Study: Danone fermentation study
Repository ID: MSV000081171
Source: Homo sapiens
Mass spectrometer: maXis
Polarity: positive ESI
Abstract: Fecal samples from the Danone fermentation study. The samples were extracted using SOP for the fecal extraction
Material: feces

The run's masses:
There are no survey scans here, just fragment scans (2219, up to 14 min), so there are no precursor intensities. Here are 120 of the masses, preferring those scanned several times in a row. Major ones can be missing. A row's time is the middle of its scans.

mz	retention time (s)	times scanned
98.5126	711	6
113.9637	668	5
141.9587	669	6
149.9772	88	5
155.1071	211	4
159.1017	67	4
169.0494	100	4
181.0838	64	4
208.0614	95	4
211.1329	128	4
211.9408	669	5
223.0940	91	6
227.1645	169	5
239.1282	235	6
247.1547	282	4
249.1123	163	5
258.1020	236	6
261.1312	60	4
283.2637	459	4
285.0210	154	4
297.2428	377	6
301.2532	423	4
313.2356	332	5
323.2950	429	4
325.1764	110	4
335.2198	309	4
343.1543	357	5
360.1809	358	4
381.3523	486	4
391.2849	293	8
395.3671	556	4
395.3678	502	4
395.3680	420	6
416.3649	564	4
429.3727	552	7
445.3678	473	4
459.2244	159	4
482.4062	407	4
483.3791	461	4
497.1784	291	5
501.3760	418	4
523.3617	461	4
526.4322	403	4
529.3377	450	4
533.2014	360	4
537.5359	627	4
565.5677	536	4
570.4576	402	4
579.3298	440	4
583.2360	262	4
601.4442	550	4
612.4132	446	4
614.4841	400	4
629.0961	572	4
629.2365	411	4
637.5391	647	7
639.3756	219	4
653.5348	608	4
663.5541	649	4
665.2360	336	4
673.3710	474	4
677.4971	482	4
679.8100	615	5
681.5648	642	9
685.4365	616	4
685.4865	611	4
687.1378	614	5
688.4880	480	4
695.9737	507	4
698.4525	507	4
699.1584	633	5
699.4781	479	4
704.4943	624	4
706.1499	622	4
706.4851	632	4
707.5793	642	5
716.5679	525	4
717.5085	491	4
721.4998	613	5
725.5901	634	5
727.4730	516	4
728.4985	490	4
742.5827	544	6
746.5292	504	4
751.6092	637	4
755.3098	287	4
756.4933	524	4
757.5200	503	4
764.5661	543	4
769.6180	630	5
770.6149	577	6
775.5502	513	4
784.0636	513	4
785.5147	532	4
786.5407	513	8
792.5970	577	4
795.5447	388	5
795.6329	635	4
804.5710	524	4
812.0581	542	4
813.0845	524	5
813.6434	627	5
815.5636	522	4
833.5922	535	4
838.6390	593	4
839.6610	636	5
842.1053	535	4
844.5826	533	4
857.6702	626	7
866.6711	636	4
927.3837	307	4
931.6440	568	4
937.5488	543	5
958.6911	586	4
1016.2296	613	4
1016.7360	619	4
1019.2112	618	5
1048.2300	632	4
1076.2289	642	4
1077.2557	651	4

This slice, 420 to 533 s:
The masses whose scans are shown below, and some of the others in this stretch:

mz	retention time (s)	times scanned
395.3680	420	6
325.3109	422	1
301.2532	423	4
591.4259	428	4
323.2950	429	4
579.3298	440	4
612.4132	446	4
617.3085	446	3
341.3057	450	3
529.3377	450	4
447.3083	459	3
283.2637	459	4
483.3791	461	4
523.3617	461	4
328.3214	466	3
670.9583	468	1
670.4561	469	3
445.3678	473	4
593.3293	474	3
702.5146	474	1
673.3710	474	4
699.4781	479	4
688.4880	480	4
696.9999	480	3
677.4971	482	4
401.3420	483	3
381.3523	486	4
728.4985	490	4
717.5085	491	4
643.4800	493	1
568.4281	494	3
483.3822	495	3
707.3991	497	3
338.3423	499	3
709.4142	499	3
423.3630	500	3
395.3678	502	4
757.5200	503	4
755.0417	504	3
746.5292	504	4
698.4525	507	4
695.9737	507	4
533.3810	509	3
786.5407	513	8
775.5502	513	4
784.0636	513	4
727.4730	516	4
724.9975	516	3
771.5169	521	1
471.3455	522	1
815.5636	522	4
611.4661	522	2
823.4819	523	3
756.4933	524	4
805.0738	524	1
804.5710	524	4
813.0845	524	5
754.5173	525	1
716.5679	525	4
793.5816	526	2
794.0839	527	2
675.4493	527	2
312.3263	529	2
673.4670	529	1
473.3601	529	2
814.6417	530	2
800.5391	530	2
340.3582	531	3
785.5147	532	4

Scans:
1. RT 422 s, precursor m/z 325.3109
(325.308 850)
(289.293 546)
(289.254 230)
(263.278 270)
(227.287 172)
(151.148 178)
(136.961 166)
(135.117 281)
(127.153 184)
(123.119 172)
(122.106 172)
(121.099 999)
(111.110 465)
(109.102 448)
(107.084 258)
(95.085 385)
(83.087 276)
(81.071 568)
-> Fragment formulas: 95.085 C7H11+, 81.071 C6H9+. Best ion formula, uncertain: C21H41O2+.

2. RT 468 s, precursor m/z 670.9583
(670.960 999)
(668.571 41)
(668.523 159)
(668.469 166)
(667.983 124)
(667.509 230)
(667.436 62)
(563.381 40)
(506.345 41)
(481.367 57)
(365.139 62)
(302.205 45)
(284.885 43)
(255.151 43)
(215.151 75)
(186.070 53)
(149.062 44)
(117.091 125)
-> Low-mass fragments fit 117.091 C6H13O2+. No confident formula. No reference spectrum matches.

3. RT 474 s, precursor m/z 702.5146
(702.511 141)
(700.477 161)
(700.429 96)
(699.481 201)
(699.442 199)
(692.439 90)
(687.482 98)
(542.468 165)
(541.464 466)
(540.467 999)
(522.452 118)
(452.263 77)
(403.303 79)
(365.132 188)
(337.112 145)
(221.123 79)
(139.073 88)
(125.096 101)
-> Precursor loses C6H12O6 to 522.452. Best ion formula, uncertain: C38H72NO10+.

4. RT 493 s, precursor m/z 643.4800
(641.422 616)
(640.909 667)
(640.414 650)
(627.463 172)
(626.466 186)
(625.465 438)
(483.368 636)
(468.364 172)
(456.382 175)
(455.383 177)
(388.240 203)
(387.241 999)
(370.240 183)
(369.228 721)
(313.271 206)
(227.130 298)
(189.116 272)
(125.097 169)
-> The ion is C36H67O9+. A better scan would help confirm this.

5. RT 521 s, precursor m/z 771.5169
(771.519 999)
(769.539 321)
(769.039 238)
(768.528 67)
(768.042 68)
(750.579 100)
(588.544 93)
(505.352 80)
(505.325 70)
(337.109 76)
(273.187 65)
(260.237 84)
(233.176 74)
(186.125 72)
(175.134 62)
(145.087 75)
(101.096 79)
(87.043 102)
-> Low-mass fragments fit 101.096 C6H13O+, 87.043 C4H7O2+. No confident formula. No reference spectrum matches.

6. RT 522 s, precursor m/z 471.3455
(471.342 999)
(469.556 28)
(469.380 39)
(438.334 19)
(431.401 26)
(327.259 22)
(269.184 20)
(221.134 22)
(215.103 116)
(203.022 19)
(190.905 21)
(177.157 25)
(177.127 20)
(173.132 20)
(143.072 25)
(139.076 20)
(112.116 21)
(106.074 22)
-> Best ion formula, uncertain: C28H48NaO4+. A better scan would help confirm this.

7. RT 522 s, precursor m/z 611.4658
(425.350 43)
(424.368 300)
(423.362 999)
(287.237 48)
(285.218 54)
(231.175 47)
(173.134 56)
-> Fragments: 423.362 C30H47O+, 287.237 C20H31O+. Best ion formula, uncertain: C39H63O5+. (p = 0.65).
Chance of each structure for C39H62O5 [M+H]+: C=CC1C2CCC(O2)C1C(O)OC1CCC2(C)C(CCC3(C)C2CC=C2C4CC(C)(C(O)OC)CCC4(C)CCC23C)C1C, p=0.15; none of these, p=0.85

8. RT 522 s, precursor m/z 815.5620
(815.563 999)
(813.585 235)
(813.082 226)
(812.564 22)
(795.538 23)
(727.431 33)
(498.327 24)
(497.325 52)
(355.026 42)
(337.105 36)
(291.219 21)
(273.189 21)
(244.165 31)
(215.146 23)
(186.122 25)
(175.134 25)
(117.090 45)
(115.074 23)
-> Best ion formula, uncertain: C42H82NNaO10P+. The selected precursor is its M+1 isotope peak.

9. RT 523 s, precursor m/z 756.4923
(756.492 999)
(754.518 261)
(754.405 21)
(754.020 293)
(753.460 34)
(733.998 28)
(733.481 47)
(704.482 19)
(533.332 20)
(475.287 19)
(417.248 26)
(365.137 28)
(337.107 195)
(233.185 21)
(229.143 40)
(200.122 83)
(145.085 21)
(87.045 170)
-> Best ion formula, uncertain: C40H70NO12+. A better scan would help confirm this.

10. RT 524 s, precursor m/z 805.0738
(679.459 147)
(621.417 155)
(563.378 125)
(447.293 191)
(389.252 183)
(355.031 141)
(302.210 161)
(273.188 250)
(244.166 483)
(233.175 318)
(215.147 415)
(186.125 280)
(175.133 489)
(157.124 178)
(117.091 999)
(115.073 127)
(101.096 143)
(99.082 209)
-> Low-mass fragments fit 117.091 C6H13O2+, 101.096 C6H13O+. No confident formula. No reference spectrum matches.

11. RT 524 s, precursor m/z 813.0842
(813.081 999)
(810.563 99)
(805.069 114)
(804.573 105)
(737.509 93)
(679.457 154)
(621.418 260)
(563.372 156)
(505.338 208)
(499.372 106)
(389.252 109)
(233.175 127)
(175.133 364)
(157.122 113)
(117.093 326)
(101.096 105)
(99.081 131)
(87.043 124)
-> Low-mass fragments fit 157.122 C9H17O2+, 101.096 C6H13O+, 99.081 C6H11O+. No confident formula. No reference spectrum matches.

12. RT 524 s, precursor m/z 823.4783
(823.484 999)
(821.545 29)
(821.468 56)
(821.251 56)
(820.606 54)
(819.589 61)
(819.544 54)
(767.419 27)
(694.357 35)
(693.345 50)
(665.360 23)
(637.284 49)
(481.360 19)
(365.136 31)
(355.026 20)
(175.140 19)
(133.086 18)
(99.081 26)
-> Best ion formula, uncertain: C42H72NaO14+. A better scan would help confirm this.

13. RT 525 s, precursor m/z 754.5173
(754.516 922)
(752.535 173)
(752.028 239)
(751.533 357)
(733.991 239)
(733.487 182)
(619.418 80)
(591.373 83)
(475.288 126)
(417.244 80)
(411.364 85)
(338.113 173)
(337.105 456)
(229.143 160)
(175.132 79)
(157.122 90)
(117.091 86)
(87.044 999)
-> Low-mass fragments fit 117.091 C6H13O2+, 87.044 C4H7O2+. No confident formula. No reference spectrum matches.

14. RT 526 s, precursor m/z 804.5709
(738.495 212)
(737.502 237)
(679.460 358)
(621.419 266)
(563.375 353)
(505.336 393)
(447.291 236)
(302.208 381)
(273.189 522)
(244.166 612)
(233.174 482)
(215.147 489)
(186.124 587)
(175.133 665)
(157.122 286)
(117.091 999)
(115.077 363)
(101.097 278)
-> Low-mass fragments fit 117.091 C6H13O2+. No confident formula. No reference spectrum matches.

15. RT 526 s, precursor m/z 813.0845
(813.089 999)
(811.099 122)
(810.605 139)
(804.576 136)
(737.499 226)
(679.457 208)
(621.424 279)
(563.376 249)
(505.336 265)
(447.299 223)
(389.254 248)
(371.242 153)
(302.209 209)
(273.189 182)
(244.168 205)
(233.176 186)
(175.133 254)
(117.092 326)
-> Low-mass fragments fit 117.092 C6H13O2+. No confident formula. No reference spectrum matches.

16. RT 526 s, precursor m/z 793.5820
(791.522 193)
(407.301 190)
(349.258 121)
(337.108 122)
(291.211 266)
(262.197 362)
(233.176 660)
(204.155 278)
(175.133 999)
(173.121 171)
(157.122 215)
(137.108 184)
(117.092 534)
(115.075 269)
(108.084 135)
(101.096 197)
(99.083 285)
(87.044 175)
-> Low-mass fragments fit 137.108 C8H13N2+, 101.096 C6H13O+, 87.044 C4H7O2+. No confident formula. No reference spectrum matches.

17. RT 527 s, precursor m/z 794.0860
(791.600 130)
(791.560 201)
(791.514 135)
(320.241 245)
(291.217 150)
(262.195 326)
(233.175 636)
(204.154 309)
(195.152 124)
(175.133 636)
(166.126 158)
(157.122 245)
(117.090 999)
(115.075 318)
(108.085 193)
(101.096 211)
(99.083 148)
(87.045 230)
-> Low-mass fragments fit 157.122 C9H17O2+, 87.045 C4H7O2+. No confident formula. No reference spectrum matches.

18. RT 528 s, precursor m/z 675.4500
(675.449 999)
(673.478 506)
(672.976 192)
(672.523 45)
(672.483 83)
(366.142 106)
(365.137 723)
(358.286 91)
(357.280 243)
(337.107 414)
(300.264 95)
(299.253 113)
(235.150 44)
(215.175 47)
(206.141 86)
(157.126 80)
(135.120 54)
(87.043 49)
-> Low-mass fragments fit 87.043 C4H7O2+. No confident formula. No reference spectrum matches.

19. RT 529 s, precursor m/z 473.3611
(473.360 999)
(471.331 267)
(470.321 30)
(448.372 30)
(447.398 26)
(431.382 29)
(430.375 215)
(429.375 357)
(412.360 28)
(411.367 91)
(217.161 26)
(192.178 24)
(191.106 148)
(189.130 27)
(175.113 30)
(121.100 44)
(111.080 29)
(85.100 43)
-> Best ion formula, uncertain: C30H49O4+. A better scan would help confirm this.

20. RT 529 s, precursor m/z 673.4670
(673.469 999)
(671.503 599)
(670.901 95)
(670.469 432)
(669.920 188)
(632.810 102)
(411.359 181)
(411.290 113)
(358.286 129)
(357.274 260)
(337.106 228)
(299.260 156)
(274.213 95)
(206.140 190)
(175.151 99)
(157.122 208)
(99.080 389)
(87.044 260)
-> Best ion formula, uncertain: C40H65O8+.

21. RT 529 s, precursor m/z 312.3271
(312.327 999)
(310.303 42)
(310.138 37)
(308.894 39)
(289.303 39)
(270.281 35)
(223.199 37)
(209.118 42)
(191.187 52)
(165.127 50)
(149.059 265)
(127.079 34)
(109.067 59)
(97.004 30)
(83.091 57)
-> Best ion formula, uncertain: C20H42NO+. A better scan would help confirm this.

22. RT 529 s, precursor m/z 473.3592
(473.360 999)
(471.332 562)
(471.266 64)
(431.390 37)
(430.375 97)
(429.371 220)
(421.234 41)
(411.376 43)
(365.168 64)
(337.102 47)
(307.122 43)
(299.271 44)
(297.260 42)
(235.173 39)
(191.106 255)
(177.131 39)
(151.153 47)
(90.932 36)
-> Best ion formula, uncertain: C30H49O4+. A better scan would help confirm this.

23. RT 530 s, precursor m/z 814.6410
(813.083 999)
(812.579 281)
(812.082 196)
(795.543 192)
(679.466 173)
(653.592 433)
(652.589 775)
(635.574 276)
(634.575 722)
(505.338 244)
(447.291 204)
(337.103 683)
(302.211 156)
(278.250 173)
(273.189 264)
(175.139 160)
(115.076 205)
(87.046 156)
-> Precursor loses C6H10O5 to 652.589, C6H12O6 to 634.575. Best ion formula, uncertain: C46H88NO10+.

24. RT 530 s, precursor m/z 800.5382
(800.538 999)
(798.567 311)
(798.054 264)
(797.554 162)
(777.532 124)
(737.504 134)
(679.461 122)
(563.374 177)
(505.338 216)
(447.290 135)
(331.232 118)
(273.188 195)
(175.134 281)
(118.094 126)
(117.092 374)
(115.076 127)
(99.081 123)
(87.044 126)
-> Best ion formula, uncertain: C43H79NO10P+. A better scan would help confirm this.

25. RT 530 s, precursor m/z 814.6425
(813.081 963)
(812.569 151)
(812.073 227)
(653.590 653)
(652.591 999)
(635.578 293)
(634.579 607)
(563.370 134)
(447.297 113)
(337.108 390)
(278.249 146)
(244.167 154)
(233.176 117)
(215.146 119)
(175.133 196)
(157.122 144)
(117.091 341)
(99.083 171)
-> Precursor loses C6H10O5 to 652.591, C6H12O6 to 634.579. Assigned ions: 635.578 C44H75O2+, 634.579 C40H76NO4+, 175.133 C9H19O3+, 117.091 C6H13O2+. Best ion formula, uncertain: C46H88NO10+.

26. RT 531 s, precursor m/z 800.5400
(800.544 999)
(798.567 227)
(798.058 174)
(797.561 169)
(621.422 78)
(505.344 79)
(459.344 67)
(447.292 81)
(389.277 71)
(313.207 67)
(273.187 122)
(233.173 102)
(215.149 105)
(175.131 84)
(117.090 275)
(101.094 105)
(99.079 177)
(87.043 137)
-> Best ion formula, uncertain: C43H79NO10P+. A better scan would help confirm this.

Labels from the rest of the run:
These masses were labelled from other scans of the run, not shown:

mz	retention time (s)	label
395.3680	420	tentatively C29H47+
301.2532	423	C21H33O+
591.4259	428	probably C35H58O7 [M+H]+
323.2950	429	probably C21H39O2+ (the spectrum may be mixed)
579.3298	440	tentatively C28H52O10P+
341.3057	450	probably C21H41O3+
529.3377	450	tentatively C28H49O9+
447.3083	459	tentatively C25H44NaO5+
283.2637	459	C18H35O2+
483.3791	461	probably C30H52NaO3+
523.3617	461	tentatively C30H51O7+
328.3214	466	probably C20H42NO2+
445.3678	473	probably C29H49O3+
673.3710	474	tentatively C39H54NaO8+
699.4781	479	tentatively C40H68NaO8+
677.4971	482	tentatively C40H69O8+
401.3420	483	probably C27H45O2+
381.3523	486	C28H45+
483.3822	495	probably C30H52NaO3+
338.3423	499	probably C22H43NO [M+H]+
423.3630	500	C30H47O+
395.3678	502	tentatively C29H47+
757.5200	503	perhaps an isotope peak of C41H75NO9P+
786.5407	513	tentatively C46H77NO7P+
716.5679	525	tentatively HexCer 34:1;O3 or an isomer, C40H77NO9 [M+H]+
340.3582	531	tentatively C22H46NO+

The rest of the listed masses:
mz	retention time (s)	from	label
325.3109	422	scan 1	tentatively C21H41O2+
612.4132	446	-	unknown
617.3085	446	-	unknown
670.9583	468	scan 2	unknown
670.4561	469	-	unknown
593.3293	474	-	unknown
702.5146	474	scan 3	tentatively C38H72NO10+
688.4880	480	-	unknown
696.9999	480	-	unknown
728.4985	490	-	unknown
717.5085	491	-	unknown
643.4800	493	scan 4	probably C36H67O9+
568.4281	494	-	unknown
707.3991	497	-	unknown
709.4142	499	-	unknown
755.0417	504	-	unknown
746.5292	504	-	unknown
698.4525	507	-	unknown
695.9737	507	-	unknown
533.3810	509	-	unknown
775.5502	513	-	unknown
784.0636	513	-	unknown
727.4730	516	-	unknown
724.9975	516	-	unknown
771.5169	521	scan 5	unknown
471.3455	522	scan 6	tentatively C28H48NaO4+
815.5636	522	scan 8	perhaps an isotope peak of C42H82NNaO10P+
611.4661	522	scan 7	tentatively C39H63O5+
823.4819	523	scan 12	tentatively C42H72NaO14+
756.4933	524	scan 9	tentatively C40H70NO12+
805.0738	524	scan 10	unknown
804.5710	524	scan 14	unknown
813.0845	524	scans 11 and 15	unknown
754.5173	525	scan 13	unknown
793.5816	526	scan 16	unknown
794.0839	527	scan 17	unknown
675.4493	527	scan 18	unknown
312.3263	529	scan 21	tentatively C20H42NO+
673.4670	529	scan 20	tentatively C40H65O8+
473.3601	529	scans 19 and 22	tentatively C30H49O4+
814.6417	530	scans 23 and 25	tentatively C46H88NO10+
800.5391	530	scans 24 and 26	tentatively C43H79NO10P+
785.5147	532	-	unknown